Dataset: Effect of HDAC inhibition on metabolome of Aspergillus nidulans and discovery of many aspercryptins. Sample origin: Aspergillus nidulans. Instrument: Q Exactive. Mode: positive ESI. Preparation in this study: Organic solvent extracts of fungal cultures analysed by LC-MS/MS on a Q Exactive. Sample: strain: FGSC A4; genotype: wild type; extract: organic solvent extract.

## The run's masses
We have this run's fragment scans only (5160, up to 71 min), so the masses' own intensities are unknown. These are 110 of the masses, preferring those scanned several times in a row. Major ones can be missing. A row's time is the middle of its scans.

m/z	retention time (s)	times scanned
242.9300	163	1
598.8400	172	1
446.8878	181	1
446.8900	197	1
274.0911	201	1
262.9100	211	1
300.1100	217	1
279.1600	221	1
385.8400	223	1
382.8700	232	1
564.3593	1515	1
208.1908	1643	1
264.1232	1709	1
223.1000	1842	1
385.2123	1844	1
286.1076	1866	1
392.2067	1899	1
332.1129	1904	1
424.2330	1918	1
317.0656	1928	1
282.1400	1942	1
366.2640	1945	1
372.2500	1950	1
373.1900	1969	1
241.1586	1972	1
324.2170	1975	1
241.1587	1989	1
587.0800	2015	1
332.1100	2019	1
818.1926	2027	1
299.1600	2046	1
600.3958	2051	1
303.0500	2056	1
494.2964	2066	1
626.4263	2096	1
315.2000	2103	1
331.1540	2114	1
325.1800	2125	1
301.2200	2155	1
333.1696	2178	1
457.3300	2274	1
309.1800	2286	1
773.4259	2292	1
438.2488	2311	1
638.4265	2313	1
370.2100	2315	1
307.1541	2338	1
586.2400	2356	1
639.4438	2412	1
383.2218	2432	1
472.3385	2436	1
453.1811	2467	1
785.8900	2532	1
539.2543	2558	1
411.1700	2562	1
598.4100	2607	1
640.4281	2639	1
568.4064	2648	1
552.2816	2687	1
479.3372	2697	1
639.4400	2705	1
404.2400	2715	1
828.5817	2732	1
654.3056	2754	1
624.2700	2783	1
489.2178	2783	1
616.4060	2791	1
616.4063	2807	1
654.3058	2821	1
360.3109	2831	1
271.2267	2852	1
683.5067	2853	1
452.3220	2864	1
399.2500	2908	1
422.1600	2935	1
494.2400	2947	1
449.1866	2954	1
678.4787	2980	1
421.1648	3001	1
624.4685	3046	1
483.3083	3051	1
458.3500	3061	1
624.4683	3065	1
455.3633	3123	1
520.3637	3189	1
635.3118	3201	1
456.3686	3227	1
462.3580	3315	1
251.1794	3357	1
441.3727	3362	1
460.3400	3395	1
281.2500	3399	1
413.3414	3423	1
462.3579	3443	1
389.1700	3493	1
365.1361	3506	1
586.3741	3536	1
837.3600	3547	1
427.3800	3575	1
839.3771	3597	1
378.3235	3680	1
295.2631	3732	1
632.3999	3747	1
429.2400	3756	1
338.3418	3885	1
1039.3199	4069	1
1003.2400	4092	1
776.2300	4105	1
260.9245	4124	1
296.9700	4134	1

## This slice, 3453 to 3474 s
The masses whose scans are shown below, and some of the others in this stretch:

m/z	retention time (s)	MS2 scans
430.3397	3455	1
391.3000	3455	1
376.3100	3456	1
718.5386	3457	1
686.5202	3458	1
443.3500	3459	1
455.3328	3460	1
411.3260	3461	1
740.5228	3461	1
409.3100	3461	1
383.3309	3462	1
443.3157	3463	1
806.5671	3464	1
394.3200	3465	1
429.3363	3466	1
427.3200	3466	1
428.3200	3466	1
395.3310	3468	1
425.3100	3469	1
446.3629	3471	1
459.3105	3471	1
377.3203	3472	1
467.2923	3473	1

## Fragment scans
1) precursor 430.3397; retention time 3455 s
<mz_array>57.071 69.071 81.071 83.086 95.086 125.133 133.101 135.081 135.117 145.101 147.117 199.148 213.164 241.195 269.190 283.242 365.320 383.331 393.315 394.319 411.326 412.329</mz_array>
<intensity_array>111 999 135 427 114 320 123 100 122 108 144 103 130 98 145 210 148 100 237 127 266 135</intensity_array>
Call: Best ion formula, uncertain: C28H45O3+. The selected precursor is its M+1 isotope peak.

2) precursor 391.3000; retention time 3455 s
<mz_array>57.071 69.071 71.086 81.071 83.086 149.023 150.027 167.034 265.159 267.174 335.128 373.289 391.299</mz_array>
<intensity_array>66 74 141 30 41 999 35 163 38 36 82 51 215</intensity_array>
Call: Fragments with one fitting formula: 71.086 C5H11+, 69.071 C5H9+, 57.071 C4H9+.

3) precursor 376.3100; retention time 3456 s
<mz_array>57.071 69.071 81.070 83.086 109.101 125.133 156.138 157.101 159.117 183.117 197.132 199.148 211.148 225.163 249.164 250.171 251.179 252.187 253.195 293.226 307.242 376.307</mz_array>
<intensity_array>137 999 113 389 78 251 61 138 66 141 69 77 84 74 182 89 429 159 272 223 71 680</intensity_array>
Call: Fragments with one fitting formula: 159.117 C12H15+, 157.101 C12H13+, 125.133 C9H17+, 109.101 C8H13+, 83.086 C6H11+, 81.070 C6H9+, 69.071 C5H9+, 57.071 C4H9+.

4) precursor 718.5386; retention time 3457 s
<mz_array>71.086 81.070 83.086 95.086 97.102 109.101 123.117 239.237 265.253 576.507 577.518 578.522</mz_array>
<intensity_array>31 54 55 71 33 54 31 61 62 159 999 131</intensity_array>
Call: Level 3: PE 34:1 | C39H76NO8P | [M+H]+. Only the total of carbons and double bonds is known.
Assigned peaks:
265.253: C18H33O+
239.237: C16H31O+
109.101: C8H13+
95.086: C7H11+
83.086: C6H11+
81.070: C6H9+

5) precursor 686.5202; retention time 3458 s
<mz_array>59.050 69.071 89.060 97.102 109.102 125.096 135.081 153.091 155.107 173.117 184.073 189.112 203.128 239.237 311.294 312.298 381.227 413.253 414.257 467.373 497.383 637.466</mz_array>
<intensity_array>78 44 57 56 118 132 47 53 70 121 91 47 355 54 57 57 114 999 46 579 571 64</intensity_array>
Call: Best ion formula, uncertain: C38H72NO9+.
Assigned peaks:
497.383: C29H53O6+
467.373: C28H51O5+
413.253: C22H37O7+
311.294: C20H39O2+
203.128: C10H19O4+
189.112: C9H17O4+
173.117: C9H17O3+
155.107: C9H15O2+
153.091: C9H13O2+
135.081: C9H11O+
125.096: C8H13O+
109.102: C8H13+
97.102: C7H13+
69.071: C5H9+
59.050: C3H7O+

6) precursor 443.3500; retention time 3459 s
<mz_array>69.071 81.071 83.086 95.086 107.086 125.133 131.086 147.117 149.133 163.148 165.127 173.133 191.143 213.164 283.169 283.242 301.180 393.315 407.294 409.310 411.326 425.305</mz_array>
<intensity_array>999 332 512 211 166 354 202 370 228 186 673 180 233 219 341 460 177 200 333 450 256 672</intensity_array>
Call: Best ion formula, uncertain: C29H47O3+. This scan alone may not settle the call.
Assigned peaks:
411.326: C28H43O2+ loss of CH4O
409.310: C28H41O2+
393.315: C28H41O+
301.180: C19H25O3+
283.242: C21H31+
213.164: C16H21+
191.143: C13H19O+
173.133: C13H17+
165.127: C11H17O+
163.148: C12H19+
149.133: C11H17+
147.117: C11H15+
131.086: C10H11+
125.133: C9H17+
107.086: C8H11+
95.086: C7H11+
83.086: C6H11+
81.071: C6H9+
69.071: C5H9+

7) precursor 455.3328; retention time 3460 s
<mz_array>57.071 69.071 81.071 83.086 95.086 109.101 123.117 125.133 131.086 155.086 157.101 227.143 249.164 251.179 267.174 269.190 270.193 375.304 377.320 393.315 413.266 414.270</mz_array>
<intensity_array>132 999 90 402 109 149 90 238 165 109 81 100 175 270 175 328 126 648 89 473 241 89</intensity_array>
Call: Fragments with one fitting formula: 157.101 C12H13+, 155.086 C12H11+, 131.086 C10H11+, 125.133 C9H17+, 123.117 C9H15+, 109.101 C8H13+, 95.086 C7H11+, 83.086 C6H11+, 81.071 C6H9+, 69.071 C5H9+, 57.071 C4H9+. Candidate ion formulas, none certain: C33H43O+, score 0.27.

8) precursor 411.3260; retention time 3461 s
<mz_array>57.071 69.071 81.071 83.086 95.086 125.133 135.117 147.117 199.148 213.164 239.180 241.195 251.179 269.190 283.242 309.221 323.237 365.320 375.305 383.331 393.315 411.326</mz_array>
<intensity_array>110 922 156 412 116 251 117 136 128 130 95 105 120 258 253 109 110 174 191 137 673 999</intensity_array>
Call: The ion is C28H43O2+.
Assigned peaks:
411.326: C28H43O2+ (precursor)
393.315: C28H41O+ loss of H2O
383.331: C27H43O+ loss of CO
375.305: C28H39+ loss of 2 H2O
365.320: C27H41+ loss of CH2O2
323.237: C23H31O+ loss of C5H12O
309.221: C22H29O+
283.242: C21H31+
269.190: C19H25O+
251.179: C19H23+
241.195: C18H25+
239.180: C18H23+
213.164: C16H21+
199.148: C15H19+
147.117: C11H15+
135.117: C10H15+
125.133: C9H17+
95.086: C7H11+
83.086: C6H11+
81.071: C6H9+
69.071: C5H9+
57.071: C4H9+

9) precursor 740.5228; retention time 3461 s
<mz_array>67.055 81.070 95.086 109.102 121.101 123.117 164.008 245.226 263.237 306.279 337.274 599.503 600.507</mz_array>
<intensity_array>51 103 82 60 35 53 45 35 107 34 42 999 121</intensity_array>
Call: [M+H]+ of PE 36:4, C41H74NO8P (rule-based lipid annotation).
Assigned peaks:
599.503: C39H67O4+
337.274: C21H37O3+
263.237: C18H31O+
123.117: C9H15+
109.102: C8H13+
95.086: C7H11+
81.070: C6H9+
67.055: C5H7+

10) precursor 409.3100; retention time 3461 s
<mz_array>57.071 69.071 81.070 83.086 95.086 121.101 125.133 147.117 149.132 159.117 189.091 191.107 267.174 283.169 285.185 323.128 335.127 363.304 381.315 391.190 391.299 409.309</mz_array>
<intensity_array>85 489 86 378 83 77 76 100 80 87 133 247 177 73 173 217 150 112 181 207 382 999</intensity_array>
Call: The ion is C28H41O2+.
Assigned peaks:
409.309: C28H41O2+ (precursor)
391.299: C28H39O+ loss of H2O
381.315: C27H41O+ loss of CO
363.304: C27H39+ loss of CH2O2
285.185: C19H25O2+
283.169: C19H23O2+
267.174: C19H23O+
191.107: C12H15O2+
189.091: C12H13O2+
159.117: C12H15+
149.132: C11H17+
147.117: C11H15+
125.133: C9H17+
121.101: C9H13+
95.086: C7H11+
83.086: C6H11+
81.070: C6H9+
69.071: C5H9+
57.071: C4H9+

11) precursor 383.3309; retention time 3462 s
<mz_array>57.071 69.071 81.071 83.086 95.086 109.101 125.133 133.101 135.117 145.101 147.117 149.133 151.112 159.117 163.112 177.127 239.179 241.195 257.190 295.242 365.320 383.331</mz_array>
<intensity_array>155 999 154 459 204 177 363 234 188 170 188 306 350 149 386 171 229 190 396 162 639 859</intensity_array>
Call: The ion is C27H43O+.
Assigned peaks:
383.331: C27H43O+ (precursor)
365.320: C27H41+ loss of H2O
295.242: C22H31+ loss of C5H12O
257.190: C18H25O+
241.195: C18H25+
239.179: C18H23+
177.127: C12H17O+
163.112: C11H15O+
159.117: C12H15+
151.112: C10H15O+
149.133: C11H17+
147.117: C11H15+
145.101: C11H13+
135.117: C10H15+
133.101: C10H13+
125.133: C9H17+
109.101: C8H13+
95.086: C7H11+
83.086: C6H11+
81.071: C6H9+
69.071: C5H9+
57.071: C4H9+

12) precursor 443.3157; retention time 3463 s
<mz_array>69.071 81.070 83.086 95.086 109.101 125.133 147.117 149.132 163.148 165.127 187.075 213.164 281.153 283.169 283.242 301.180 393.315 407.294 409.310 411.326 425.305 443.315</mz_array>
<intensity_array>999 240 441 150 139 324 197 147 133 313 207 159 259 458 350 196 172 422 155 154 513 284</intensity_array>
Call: The ion is C28H43O4+.
Assigned peaks:
443.315: C28H43O4+ (precursor)
425.305: C28H41O3+ loss of H2O
407.294: C28H39O2+ loss of 2 H2O
301.180: C19H25O3+
283.242: C21H31+
283.169: C19H23O2+
213.164: C16H21+
187.075: C12H11O2+
165.127: C11H17O+
163.148: C12H19+
149.132: C11H17+
147.117: C11H15+
125.133: C9H17+
109.101: C8H13+
95.086: C7H11+
83.086: C6H11+
81.070: C6H9+
69.071: C5H9+

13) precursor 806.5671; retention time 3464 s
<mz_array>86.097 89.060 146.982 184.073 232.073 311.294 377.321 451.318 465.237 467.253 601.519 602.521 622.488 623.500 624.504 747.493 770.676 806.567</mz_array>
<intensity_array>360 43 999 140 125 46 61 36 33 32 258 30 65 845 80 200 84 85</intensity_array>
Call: Best ion formula, uncertain: C44H82NNaO8P+.
Assigned peaks:
806.567: C44H82NNaO8P+ (precursor)
747.493: C41H73NaO8P+ loss of C3H9N
377.321: C28H41+
311.294: C20H39O2+
146.982: C2H5NaO4P+
86.097: C5H12N+

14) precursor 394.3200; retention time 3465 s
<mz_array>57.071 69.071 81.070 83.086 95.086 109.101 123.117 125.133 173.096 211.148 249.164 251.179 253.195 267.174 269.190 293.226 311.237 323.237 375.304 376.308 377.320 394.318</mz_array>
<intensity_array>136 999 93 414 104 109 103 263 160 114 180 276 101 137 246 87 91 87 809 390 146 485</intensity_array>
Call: Fragments with one fitting formula: 125.133 C9H17+, 123.117 C9H15+, 109.101 C8H13+, 95.086 C7H11+, 83.086 C6H11+, 81.070 C6H9+, 69.071 C5H9+, 57.071 C4H9+.

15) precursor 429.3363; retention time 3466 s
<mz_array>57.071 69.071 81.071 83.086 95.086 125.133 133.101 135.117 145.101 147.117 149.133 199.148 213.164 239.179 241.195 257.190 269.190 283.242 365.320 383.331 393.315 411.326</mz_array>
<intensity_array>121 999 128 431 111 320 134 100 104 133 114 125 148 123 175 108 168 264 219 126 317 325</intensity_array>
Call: The ion is C28H45O3+.
Assigned peaks:
411.326: C28H43O2+ loss of H2O
393.315: C28H41O+ loss of 2 H2O
383.331: C27H43O+ loss of CH2O2
365.320: C27H41+ loss of CH2O2 + H2O
283.242: C21H31+
269.190: C19H25O+
257.190: C18H25O+
241.195: C18H25+
239.179: C18H23+
213.164: C16H21+
199.148: C15H19+
149.133: C11H17+
147.117: C11H15+
145.101: C11H13+
135.117: C10H15+
133.101: C10H13+
125.133: C9H17+
95.086: C7H11+
83.086: C6H11+
81.071: C6H9+
69.071: C5H9+
57.071: C4H9+

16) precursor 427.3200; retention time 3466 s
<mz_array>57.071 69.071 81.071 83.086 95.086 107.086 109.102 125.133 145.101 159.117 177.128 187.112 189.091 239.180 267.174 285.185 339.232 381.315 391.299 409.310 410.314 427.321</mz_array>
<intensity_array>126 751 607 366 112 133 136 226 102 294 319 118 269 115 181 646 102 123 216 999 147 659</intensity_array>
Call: The ion is C28H43O3+.
Assigned peaks:
427.321: C28H43O3+ (precursor)
409.310: C28H41O2+ loss of H2O
391.299: C28H39O+ loss of 2 H2O
381.315: C27H41O+ loss of CH2O2
339.232: C23H31O2+ loss of C5H12O
285.185: C19H25O2+
267.174: C19H23O+
239.180: C18H23+
189.091: C12H13O2+
187.112: C13H15O+
177.128: C12H17O+
159.117: C12H15+
145.101: C11H13+
125.133: C9H17+
109.102: C8H13+
107.086: C8H11+
95.086: C7H11+
83.086: C6H11+
81.071: C6H9+
69.071: C5H9+
57.071: C4H9+

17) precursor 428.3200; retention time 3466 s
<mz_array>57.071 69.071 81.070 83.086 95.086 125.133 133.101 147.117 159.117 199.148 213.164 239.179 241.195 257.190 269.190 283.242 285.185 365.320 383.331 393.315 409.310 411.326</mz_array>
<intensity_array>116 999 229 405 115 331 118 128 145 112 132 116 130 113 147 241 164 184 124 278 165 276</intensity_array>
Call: Candidate ion formulas, none certain: C24H46NO3S+, score 0.75. If right, neutral C24H45NO3S, [M+H]+. Assuming C24H46NO3S+: fragment formulas: 283.242 C21H31+, 213.164 C16H21+, 199.148 C15H19+, 159.117 C12H15+, 147.117 C11H15+, 133.101 C10H13+, 125.133 C9H17+, 95.086 C7H11+, 83.086 C6H11+, 81.070 C6H9+, 69.071 C5H9+, 57.071 C4H9+.

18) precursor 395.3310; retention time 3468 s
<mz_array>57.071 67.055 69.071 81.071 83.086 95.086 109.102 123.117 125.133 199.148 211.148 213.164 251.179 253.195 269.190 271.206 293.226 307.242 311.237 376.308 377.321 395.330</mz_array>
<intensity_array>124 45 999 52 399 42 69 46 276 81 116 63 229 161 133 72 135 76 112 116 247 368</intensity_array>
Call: The ion is C28H43O+. Likely class: Steroids and steroid derivatives.
Assigned peaks:
395.330: C28H43O+ (precursor)
377.321: C28H41+ loss of H2O
311.237: C22H31O+ loss of C6H12
307.242: C23H31+ loss of C5H12O
293.226: C22H29+
271.206: C19H27O+
269.190: C19H25O+
253.195: C19H25+
251.179: C19H23+
213.164: C16H21+
211.148: C16H19+
199.148: C15H19+
125.133: C9H17+
123.117: C9H15+
109.102: C8H13+
95.086: C7H11+
83.086: C6H11+
81.071: C6H9+
69.071: C5H9+
67.055: C5H7+
57.071: C4H9+

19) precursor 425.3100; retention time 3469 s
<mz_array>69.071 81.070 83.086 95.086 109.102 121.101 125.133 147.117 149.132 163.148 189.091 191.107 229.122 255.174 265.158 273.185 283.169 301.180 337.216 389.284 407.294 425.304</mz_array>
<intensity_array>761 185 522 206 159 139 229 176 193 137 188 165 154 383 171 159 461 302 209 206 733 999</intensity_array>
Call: Fragments with one fitting formula: 163.148 C12H19+, 149.132 C11H17+, 147.117 C11H15+, 125.133 C9H17+, 121.101 C9H13+, 109.102 C8H13+, 95.086 C7H11+, 83.086 C6H11+, 81.070 C6H9+, 69.071 C5H9+.

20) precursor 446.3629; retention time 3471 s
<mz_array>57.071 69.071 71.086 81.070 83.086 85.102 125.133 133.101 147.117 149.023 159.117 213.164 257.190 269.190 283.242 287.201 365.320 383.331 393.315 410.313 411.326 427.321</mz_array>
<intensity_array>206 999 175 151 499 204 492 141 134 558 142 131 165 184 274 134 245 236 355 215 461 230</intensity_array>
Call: Ion C28H48NO3+, likely [M+NH4]+ of C28H44O3; structure open.
Assigned peaks:
411.326: C28H43O2+ loss of H2O + NH3
393.315: C28H41O+ loss of 2 H2O + NH3
383.331: C27H43O+ loss of CH5NO2
365.320: C27H41+
287.201: C19H27O2+
283.242: C21H31+
257.190: C18H25O+
213.164: C16H21+
159.117: C12H15+
149.023: C8H5O3+
147.117: C11H15+
133.101: C10H13+
125.133: C9H17+
85.102: C6H13+
83.086: C6H11+
81.070: C6H9+
71.086: C5H11+
69.071: C5H9+
57.071: C4H9+

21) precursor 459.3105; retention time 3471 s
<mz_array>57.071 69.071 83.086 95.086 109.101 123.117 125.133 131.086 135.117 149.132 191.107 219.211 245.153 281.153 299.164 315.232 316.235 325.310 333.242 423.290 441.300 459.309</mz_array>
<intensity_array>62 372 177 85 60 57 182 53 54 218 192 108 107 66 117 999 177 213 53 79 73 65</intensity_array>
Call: The ion is C28H43O5+.
Assigned peaks:
459.309: C28H43O5+ (precursor)
441.300: C28H41O4+ loss of H2O
423.290: C28H39O3+ loss of 2 H2O
315.232: C21H31O2+
299.164: C19H23O3+
245.153: C16H21O2+
219.211: C16H27+
191.107: C12H15O2+
149.132: C11H17+
135.117: C10H15+
131.086: C10H11+
125.133: C9H17+
123.117: C9H15+
109.101: C8H13+
95.086: C7H11+
83.086: C6H11+
69.071: C5H9+
57.071: C4H9+

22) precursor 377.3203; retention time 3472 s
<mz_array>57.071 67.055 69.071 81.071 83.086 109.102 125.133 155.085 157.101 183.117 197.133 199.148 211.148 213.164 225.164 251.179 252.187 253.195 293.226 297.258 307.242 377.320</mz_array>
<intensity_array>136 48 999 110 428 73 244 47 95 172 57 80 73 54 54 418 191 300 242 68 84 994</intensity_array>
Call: The ion is C28H41+.
Assigned peaks:
377.320: C28H41+ (precursor)
307.242: C23H31+ loss of C5H10
297.258: C22H33+ loss of C6H8
293.226: C22H29+ loss of C6H12
253.195: C19H25+
252.187: C19H24+•
251.179: C19H23+
225.164: C17H21+
213.164: C16H21+
211.148: C16H19+
199.148: C15H19+
197.133: C15H17+
183.117: C14H15+
157.101: C12H13+
155.085: C12H11+
125.133: C9H17+
109.102: C8H13+
83.086: C6H11+
81.071: C6H9+
69.071: C5H9+
67.055: C5H7+
57.071: C4H9+

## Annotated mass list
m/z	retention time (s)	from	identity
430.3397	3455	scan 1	perhaps an isotope peak of C28H45O3+
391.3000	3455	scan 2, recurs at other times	unassigned (perhaps background, or a peak's tail)
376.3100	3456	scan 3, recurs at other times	unassigned (perhaps background, or a peak's tail)
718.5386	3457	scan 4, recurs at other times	PE 34:1, C39H76NO8P [M+H]+ (perhaps background, or a peak's tail)
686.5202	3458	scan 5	tentatively C38H72NO9+
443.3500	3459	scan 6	tentatively C29H47O3+
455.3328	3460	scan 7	unassigned
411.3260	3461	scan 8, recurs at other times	C28H43O2+ (perhaps background, or a peak's tail)
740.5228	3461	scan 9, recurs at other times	PE 36:4, C41H74NO8P [M+H]+ (perhaps background, or a peak's tail)
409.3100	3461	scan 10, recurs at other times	C28H41O2+ (perhaps background, or a peak's tail)
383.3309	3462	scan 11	C27H43O+
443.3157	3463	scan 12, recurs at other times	C28H43O4+ (perhaps background, or a peak's tail)
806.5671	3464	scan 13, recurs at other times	tentatively C44H82NNaO8P+ (perhaps background, or a peak's tail)
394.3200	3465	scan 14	unassigned
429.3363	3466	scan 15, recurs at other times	C28H45O3+ (perhaps background, or a peak's tail)
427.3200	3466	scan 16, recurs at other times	C28H43O3+ (perhaps background, or a peak's tail)
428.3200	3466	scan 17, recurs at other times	unassigned (perhaps background, or a peak's tail)
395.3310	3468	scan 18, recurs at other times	C28H43O+ (perhaps background, or a peak's tail)
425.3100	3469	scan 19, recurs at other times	unassigned (perhaps background, or a peak's tail)
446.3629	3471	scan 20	probably C28H44O3 [M+NH4]+
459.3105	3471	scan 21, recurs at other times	C28H43O5+ (perhaps background, or a peak's tail)
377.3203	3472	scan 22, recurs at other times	C28H41+ (perhaps background, or a peak's tail)
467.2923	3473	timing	probably [M+K]+ of the molecule that gives 446.3629 (C28H44O3)

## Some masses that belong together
- At 3471 s, 2 masses probably come from one molecule, C28H44O3: 446.3629 [M+NH4]+ and 467.2923 [M+K]+.